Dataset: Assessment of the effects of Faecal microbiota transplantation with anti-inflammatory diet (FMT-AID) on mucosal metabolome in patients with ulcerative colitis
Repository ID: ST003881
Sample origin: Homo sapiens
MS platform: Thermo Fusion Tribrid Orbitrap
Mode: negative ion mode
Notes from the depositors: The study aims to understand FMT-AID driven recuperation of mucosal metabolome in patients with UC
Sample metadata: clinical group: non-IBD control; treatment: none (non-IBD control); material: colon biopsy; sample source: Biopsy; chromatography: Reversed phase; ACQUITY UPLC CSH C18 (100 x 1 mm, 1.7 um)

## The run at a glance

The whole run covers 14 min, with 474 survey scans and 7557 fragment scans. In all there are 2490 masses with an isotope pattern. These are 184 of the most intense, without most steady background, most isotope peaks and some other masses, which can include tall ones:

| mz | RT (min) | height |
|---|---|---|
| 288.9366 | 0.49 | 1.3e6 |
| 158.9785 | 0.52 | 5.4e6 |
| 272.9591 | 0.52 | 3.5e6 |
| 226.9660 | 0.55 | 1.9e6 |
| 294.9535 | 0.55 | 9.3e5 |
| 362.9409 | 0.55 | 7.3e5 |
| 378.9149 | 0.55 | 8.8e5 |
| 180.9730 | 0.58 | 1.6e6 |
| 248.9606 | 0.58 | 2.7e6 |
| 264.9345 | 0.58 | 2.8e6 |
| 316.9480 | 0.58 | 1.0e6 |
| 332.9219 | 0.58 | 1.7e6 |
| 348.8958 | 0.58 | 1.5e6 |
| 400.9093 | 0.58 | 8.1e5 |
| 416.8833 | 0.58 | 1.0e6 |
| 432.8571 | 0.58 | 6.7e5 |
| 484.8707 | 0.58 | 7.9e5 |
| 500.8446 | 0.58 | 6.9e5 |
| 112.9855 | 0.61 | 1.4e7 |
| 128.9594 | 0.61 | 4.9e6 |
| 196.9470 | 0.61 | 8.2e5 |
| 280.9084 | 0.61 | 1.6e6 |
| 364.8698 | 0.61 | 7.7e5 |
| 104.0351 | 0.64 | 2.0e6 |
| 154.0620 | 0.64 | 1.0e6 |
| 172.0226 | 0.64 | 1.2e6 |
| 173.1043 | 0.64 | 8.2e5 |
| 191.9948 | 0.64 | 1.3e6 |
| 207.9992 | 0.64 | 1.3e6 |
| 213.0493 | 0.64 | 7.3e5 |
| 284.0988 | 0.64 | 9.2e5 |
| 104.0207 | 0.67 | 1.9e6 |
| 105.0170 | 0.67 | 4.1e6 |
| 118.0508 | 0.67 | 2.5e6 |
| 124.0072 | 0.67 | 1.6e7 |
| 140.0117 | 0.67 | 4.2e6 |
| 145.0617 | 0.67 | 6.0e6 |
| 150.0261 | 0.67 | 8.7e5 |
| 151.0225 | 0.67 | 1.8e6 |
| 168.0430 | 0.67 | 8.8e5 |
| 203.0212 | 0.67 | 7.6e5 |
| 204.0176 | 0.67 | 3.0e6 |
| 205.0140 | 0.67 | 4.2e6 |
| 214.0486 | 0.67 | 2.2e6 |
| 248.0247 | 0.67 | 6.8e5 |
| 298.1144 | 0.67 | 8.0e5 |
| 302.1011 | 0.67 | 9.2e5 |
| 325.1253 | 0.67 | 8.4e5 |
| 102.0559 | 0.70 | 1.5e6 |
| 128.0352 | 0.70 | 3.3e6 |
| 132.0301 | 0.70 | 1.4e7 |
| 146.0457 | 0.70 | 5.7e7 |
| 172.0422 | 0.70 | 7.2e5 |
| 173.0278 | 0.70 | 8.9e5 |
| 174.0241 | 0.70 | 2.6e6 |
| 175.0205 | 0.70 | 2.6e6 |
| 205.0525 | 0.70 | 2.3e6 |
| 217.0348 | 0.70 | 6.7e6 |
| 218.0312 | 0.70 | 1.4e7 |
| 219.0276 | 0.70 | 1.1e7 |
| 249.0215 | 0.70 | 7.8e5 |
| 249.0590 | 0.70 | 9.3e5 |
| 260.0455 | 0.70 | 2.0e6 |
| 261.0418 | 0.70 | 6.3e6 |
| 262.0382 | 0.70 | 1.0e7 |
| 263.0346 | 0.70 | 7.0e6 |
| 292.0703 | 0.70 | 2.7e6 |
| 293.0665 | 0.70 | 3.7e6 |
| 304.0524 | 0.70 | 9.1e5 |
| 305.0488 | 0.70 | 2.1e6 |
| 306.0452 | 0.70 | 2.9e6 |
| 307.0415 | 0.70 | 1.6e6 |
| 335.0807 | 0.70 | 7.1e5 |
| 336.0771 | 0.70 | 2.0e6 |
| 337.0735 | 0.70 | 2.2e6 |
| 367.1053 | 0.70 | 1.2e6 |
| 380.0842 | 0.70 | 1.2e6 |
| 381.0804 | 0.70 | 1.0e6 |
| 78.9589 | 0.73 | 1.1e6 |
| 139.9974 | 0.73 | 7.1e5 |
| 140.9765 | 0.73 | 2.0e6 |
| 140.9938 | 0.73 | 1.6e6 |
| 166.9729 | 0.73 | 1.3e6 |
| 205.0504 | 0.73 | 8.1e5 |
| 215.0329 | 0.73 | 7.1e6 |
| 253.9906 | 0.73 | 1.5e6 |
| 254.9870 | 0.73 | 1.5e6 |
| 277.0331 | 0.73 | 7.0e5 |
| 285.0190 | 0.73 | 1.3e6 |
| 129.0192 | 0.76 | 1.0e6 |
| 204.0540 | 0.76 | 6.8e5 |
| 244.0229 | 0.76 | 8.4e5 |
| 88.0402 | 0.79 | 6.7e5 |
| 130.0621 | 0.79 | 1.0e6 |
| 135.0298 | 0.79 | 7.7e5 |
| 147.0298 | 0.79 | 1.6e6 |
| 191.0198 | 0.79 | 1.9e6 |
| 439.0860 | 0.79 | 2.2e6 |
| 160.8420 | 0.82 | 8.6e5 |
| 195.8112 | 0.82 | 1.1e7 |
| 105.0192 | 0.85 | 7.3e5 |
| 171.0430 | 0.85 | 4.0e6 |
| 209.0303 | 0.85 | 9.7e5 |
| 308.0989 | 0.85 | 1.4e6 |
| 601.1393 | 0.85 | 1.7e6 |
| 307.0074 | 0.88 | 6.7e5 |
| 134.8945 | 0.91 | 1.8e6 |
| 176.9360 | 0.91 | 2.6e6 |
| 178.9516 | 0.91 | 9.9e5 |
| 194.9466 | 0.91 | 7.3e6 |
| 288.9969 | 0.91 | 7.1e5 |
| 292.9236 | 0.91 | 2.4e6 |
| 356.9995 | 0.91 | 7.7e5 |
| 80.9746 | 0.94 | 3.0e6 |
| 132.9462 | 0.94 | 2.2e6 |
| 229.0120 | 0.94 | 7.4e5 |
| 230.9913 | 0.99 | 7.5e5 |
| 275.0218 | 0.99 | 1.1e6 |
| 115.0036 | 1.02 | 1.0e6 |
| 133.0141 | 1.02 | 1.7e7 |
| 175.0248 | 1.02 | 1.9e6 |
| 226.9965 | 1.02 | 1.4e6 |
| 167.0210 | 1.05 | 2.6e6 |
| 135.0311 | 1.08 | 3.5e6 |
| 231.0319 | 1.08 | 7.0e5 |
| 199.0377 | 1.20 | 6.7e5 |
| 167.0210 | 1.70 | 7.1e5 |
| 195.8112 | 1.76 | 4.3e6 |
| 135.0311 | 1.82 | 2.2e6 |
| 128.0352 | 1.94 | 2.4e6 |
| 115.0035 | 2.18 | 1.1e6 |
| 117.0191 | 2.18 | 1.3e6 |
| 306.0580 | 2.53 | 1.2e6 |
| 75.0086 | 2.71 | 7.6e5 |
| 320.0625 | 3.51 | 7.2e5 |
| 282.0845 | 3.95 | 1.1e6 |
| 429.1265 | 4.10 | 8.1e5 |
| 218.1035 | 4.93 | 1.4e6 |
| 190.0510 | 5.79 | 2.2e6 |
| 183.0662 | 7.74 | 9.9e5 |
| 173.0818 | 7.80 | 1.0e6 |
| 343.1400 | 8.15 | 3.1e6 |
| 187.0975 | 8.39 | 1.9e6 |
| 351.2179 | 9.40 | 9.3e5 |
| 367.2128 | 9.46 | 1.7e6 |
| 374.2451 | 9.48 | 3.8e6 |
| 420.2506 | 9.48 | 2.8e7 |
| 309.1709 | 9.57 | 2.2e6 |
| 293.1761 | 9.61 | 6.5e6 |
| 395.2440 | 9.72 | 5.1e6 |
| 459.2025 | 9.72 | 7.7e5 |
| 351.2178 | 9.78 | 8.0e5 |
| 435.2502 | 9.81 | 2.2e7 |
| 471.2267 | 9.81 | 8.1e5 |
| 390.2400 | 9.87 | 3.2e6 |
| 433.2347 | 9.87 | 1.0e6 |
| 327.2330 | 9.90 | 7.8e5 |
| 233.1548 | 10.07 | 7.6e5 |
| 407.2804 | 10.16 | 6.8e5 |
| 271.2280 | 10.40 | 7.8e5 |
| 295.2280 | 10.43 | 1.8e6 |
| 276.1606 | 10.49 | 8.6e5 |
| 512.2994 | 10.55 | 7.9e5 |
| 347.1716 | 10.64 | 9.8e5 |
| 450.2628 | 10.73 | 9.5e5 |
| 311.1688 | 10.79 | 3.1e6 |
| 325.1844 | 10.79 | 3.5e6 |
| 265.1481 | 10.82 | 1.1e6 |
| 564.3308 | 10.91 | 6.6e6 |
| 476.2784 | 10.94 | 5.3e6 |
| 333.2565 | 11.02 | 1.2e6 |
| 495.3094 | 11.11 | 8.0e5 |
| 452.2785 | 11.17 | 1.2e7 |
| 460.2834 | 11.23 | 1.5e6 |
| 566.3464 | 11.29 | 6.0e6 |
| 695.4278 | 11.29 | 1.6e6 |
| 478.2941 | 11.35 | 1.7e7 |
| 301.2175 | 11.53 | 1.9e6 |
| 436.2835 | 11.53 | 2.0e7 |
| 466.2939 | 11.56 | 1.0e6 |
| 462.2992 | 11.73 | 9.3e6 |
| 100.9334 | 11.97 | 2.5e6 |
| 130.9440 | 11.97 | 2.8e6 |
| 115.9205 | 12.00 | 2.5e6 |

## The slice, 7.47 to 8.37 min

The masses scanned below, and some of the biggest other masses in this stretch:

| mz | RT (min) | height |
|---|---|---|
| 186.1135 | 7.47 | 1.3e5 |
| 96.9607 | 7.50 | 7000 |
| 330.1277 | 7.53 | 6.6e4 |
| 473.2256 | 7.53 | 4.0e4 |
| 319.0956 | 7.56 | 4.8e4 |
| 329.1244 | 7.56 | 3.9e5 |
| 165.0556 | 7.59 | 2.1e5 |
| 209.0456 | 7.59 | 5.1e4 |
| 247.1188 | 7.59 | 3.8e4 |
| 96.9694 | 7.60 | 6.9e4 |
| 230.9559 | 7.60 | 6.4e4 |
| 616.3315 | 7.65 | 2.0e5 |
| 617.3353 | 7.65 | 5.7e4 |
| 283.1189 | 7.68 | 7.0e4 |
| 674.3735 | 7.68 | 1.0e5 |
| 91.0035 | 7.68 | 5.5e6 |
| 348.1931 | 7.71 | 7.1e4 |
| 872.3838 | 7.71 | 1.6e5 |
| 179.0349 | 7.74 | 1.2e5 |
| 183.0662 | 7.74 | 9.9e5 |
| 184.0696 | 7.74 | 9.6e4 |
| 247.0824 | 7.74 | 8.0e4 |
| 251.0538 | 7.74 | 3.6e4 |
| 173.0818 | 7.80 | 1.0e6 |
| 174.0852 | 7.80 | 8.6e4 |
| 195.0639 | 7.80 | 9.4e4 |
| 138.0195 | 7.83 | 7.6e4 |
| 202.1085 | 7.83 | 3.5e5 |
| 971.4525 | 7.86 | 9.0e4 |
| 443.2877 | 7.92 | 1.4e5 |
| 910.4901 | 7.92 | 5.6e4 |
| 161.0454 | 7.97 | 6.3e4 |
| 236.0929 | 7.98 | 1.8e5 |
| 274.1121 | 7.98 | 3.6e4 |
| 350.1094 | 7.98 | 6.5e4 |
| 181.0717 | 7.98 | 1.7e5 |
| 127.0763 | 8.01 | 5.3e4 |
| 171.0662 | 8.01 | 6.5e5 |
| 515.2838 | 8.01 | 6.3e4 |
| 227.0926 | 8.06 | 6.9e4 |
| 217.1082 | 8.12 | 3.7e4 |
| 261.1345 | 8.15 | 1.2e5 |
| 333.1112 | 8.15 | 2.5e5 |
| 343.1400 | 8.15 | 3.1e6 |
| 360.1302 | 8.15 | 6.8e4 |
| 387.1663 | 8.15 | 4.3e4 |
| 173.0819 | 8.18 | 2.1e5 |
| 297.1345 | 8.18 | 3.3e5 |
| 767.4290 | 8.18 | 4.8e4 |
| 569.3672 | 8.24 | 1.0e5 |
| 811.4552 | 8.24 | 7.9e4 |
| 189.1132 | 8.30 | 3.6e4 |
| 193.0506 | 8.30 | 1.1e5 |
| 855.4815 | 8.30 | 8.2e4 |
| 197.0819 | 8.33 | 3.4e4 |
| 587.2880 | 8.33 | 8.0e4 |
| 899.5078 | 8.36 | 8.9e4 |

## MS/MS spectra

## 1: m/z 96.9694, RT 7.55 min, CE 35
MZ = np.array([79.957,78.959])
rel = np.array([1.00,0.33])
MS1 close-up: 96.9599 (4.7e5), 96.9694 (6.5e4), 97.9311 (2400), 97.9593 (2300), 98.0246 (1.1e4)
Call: Likely inorganic or metal-containing ion. The spectrum may be mixed.

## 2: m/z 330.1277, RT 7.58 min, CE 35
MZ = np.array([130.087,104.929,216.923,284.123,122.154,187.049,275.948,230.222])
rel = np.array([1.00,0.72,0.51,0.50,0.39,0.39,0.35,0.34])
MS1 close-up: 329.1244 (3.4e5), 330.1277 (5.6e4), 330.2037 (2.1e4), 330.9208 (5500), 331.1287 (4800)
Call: Neutral losses: CH2O2 to 284.123. The ion is C15H21O8-. What was isolated is the M+1 isotope of that ion.

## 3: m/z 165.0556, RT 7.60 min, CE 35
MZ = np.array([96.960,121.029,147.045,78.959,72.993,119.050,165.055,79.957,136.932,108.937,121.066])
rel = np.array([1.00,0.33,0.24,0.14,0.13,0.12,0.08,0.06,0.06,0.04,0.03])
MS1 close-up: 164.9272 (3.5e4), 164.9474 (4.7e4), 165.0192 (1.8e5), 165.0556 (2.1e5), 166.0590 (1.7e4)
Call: The ion is C9H9O3-. Much of the strong signal is not assigned to this ion. The spectrum may be mixed.

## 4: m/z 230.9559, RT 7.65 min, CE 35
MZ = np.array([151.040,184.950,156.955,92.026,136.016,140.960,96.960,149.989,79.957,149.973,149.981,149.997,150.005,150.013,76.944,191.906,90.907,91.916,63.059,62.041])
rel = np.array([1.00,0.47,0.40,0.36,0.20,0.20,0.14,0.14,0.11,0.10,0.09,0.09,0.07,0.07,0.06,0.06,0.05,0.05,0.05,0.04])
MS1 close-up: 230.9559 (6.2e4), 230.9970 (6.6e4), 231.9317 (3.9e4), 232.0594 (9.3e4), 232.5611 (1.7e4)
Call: Likely inorganic or metal-containing ion. The spectrum may be mixed.

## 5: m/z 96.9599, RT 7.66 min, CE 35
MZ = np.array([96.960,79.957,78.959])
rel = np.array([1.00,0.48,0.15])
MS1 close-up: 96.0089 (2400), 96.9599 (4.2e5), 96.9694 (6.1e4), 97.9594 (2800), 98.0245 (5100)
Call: The ion is HO4S-. May be an in-source fragment.

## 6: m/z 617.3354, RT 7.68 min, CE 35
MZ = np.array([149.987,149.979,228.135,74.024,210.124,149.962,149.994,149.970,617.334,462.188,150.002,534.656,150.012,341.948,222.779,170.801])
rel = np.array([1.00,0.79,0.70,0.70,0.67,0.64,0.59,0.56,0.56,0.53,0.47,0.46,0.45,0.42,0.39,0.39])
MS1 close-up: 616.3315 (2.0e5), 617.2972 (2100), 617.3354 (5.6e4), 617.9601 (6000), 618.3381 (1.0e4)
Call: Likely formula C26H47N7O10 ([M-H]-, ion C26H46N7O10-). Class: Carboxylic acids and derivatives. What was isolated is the M+1 isotope of that ion.

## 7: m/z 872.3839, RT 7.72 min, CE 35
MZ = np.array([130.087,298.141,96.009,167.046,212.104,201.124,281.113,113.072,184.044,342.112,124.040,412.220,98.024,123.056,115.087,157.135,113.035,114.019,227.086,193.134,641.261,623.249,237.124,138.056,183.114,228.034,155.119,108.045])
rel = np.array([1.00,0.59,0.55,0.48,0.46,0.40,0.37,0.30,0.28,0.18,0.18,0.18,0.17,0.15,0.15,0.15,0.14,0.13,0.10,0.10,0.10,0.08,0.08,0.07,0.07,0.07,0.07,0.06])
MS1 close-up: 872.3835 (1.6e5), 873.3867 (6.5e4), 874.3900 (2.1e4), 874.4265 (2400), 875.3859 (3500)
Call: No formula scored well. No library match.

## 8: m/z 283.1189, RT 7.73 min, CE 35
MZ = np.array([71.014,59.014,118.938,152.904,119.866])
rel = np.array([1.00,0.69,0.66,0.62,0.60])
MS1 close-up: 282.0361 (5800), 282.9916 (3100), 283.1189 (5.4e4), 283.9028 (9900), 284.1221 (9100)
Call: The ion is C14H19O6-. Much of the strong signal is not assigned to this ion.

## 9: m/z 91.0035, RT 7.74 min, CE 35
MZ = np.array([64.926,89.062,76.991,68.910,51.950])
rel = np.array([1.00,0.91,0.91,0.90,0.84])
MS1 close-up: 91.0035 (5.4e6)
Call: Likely inorganic or metal-containing ion.

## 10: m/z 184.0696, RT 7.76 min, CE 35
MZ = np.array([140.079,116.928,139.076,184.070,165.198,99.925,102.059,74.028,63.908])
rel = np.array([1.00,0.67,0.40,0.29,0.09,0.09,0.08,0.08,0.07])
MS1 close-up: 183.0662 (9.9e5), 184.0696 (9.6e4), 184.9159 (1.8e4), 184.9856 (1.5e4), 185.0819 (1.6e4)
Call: Neutral losses: CO2 to 140.079. The ion is C9H11O4-. What was isolated is the M+1 isotope of that ion.

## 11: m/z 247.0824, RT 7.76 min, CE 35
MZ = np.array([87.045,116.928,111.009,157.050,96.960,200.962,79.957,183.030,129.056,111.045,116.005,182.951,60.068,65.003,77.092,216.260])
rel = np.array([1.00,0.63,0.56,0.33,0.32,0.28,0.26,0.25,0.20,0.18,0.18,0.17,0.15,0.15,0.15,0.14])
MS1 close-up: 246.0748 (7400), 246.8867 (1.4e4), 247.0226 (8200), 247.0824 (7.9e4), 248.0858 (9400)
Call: Ion formula probably C10H15O7-. A better scan would help confirm this.

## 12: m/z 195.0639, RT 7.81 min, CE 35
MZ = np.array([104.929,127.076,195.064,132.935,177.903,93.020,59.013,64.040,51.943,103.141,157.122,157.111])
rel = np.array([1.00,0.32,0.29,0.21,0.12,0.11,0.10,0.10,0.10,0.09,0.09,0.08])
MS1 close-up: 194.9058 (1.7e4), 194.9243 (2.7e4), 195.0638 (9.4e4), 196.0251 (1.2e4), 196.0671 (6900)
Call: The ion is C8H12NaO4-. This ion alone may not settle the call. Much of the strong signal is not assigned to this ion.

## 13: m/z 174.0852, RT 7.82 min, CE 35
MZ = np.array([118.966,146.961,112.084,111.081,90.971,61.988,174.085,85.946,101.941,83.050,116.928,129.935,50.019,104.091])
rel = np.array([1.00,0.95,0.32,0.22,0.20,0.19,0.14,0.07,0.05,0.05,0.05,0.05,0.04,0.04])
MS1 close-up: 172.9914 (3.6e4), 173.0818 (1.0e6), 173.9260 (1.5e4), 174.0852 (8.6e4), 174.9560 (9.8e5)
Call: The ion is C8H13O4-. What was isolated is the M+1 isotope of that ion.

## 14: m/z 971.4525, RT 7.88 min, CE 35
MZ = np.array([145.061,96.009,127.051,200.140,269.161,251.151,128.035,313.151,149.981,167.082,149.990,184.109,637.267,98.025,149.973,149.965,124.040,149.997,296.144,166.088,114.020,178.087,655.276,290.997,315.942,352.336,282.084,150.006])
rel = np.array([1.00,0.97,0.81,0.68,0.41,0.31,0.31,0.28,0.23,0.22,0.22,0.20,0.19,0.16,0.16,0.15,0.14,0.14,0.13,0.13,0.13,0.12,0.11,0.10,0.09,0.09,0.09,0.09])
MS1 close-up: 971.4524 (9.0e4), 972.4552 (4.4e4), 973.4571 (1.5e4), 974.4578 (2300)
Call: No formula scored well. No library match.

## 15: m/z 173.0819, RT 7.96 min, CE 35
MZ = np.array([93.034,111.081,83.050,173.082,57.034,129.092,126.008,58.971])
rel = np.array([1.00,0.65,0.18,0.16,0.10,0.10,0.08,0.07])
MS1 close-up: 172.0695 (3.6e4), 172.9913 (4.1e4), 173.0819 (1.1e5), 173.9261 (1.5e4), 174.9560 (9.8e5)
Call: The ion is C8H13O4-. Class: Fatty Acyls.

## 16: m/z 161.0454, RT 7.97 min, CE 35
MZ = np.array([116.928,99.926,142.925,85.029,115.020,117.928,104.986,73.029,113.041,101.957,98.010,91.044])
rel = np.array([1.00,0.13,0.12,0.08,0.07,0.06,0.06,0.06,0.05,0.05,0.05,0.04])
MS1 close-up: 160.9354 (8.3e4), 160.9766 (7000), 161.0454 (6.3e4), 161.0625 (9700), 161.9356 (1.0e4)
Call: Likely inorganic or metal-containing ion. The spectrum may be mixed.

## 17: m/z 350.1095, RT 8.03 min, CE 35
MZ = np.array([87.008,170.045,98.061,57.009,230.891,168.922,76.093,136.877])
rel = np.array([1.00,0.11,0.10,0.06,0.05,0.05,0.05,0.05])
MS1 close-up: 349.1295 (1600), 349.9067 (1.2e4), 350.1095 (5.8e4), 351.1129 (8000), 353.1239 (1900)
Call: Likely formula C13H21NO10 ([M-H]-, ion C13H20NO10-). Class: Organooxygen compounds.
Candidates for C13H21NO10 [M-H]-, with the chance of each:
- N-Acetyl-9-O-acetylneuraminic acid, CC(=O)NC1C(O)CC(O)(C(=O)O)OC1C(O)C(O)COC(C)=O 0.47
- 7-O-Acetyl-N-acetylneuraminic acid, CC(=O)NC1C(O)CC(O)(C(=O)O)OC1C(OC(C)=O)C(O)CO 0.10
- CC(=O)NC(C(O)CC(=O)C(=O)O)C(O)C(O)C(O)COC(C)=O 0.05
- CC(=O)NC1C(O)CC(O)(C(=O)O)OC1C(O)C(CO)OC(C)=O 0.04
- CC(=O)NC1C(OC(C)=O)CC(O)(C(=O)O)OC1C(O)C(O)CO 0.03
- not listed 0.31

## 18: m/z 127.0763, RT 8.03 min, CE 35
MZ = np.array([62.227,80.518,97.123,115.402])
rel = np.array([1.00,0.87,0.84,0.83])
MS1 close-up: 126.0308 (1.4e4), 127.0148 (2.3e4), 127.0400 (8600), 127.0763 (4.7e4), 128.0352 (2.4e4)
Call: The ion is C7H11O2-. May be an in-source fragment. Much of the strong signal is not assigned to this ion.

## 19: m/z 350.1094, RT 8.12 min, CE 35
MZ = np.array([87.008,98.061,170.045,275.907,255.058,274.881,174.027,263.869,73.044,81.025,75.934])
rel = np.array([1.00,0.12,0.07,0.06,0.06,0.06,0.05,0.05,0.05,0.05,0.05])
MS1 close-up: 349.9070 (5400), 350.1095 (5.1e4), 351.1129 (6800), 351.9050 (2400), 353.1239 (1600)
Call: Likely formula C13H21NO10 ([M-H]-, ion C13H20NO10-). Class: Organooxygen compounds.
Candidates for C13H21NO10 [M-H]-, with the chance of each:
- N-Acetyl-9-O-acetylneuraminic acid, CC(=O)NC1C(O)CC(O)(C(=O)O)OC1C(O)C(O)COC(C)=O 0.49
- 7-O-Acetyl-N-acetylneuraminic acid, CC(=O)NC1C(O)CC(O)(C(=O)O)OC1C(OC(C)=O)C(O)CO 0.14
- CC(=O)NC1C(O)CC(O)(C(=O)O)OC1C(O)C(CO)OC(C)=O 0.05
- CC(=O)NC1C(OC(C)=O)CC(O)(C(=O)O)OC1C(O)C(O)CO 0.04
- not listed 0.28

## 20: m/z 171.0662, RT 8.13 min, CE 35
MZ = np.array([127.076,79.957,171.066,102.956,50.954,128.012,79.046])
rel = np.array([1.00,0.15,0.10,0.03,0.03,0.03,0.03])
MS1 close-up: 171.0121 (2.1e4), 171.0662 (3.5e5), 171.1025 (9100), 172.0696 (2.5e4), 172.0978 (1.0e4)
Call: Likely formula C8H12O4 ([M-H]-, ion C8H11O4-).

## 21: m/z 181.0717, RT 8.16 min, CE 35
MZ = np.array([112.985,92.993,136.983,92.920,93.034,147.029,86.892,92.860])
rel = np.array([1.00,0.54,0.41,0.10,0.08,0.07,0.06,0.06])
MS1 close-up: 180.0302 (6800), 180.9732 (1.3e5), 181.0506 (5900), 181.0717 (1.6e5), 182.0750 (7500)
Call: Ion formula probably C6H13O6-. Much of the strong signal is not assigned to this ion.

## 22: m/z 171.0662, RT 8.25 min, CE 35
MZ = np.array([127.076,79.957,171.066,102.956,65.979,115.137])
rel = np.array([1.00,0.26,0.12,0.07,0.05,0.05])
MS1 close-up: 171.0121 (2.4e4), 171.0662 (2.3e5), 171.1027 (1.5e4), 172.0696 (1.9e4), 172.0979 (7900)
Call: Likely formula C8H12O4 ([M-H]-, ion C8H11O4-).

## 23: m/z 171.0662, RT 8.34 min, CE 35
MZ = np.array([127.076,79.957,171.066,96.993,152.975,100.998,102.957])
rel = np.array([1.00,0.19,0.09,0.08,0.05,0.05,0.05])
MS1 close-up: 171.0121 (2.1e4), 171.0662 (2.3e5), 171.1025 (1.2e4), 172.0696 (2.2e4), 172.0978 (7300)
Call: Likely formula C8H12O4 ([M-H]-, ion C8H11O4-).

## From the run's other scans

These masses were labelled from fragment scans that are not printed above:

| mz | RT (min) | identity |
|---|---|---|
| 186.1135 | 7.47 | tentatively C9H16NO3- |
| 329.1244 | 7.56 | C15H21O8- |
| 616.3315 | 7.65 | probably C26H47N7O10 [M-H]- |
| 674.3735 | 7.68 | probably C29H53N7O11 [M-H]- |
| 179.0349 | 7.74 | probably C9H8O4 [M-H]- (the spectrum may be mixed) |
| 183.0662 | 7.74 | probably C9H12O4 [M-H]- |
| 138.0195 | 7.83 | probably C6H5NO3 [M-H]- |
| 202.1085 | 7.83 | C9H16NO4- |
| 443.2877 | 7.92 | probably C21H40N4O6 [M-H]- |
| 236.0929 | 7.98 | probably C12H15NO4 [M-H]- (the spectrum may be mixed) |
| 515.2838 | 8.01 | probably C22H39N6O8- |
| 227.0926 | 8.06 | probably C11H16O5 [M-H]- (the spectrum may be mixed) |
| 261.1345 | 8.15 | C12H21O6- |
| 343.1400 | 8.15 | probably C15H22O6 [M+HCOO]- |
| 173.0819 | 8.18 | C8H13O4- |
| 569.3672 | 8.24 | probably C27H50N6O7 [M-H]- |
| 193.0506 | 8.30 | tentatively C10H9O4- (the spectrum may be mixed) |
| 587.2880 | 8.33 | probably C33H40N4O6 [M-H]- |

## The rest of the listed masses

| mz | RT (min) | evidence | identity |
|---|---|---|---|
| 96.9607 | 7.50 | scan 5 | probably HO4S- |
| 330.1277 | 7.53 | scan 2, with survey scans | probably an isotope peak of 329.1244 |
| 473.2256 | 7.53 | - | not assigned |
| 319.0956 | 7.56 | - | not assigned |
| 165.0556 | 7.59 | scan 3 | probably C9H9O3- (the spectrum may be mixed) |
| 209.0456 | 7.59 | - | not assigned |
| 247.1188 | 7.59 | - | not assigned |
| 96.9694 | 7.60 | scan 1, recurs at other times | probably an inorganic or metal-containing ion (perhaps background, or a peak's tail) |
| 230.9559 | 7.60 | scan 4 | probably an inorganic or metal-containing ion |
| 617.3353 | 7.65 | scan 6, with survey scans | probably an isotope peak of 616.3315 |
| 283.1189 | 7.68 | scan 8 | probably C14H19O6- (the spectrum may be mixed) |
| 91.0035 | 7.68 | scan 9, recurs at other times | probably an inorganic or metal-containing ion (perhaps background, or a peak's tail) |
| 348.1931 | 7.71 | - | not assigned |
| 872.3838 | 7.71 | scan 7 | not assigned |
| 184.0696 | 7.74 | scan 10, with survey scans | probably an isotope peak of 183.0662 |
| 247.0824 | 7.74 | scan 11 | tentatively C10H15O7- |
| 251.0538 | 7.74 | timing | probably [M-H+HCOONa]- of the molecule that gives 183.0662 (C9H12O4) |
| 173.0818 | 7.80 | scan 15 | C8H13O4- |
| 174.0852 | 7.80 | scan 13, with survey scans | probably an isotope peak of 173.0818 |
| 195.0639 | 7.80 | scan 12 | probably C8H12NaO4- (the spectrum may be mixed) |
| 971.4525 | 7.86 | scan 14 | not assigned |
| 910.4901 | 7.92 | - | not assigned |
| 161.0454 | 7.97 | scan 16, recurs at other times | probably an inorganic or metal-containing ion (perhaps background, or a peak's tail) |
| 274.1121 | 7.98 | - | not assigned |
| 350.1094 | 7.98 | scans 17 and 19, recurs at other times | probably C13H21NO10 [M-H]- (perhaps background, or a peak's tail) |
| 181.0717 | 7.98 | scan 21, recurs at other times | tentatively C6H13O6- (the spectrum may be mixed) (perhaps background, or a peak's tail) |
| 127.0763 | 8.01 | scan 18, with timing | C7H11O2-, probably an in-source fragment of the molecule that gives 171.0662 (C8H12O4) |
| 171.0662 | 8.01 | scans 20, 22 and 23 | probably C8H12O4 [M-H]- |
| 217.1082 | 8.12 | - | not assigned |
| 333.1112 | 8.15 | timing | probably [M+Cl]- of the molecule that gives 343.1400 (C15H22O6) |
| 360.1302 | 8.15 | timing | probably [M+NO3]- of the molecule that gives 343.1400 (C15H22O6) |
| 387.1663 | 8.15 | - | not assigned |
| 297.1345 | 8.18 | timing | probably [M-H]- of the molecule that gives 343.1400 (C15H22O6) |
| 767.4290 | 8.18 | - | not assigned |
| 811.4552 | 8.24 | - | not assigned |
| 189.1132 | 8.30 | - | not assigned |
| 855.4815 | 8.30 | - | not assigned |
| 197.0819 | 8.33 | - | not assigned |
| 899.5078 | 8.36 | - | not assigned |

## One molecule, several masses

- At 7.74 min, 2 masses probably come from one molecule, C9H12O4: 183.0662 [M-H]- and 251.0538 [M-H+HCOONa]-.
- At 8.01 min, 2 masses probably come from one molecule, C8H12O4: 171.0662 [M-H]- and 127.0763 fragment.
- At 8.15 min, 4 masses probably come from one molecule, C15H22O6: 343.1400 [M+HCOO]-, 297.1345 [M-H]-, 333.1112 [M+Cl]- and 360.1302 [M+NO3]-.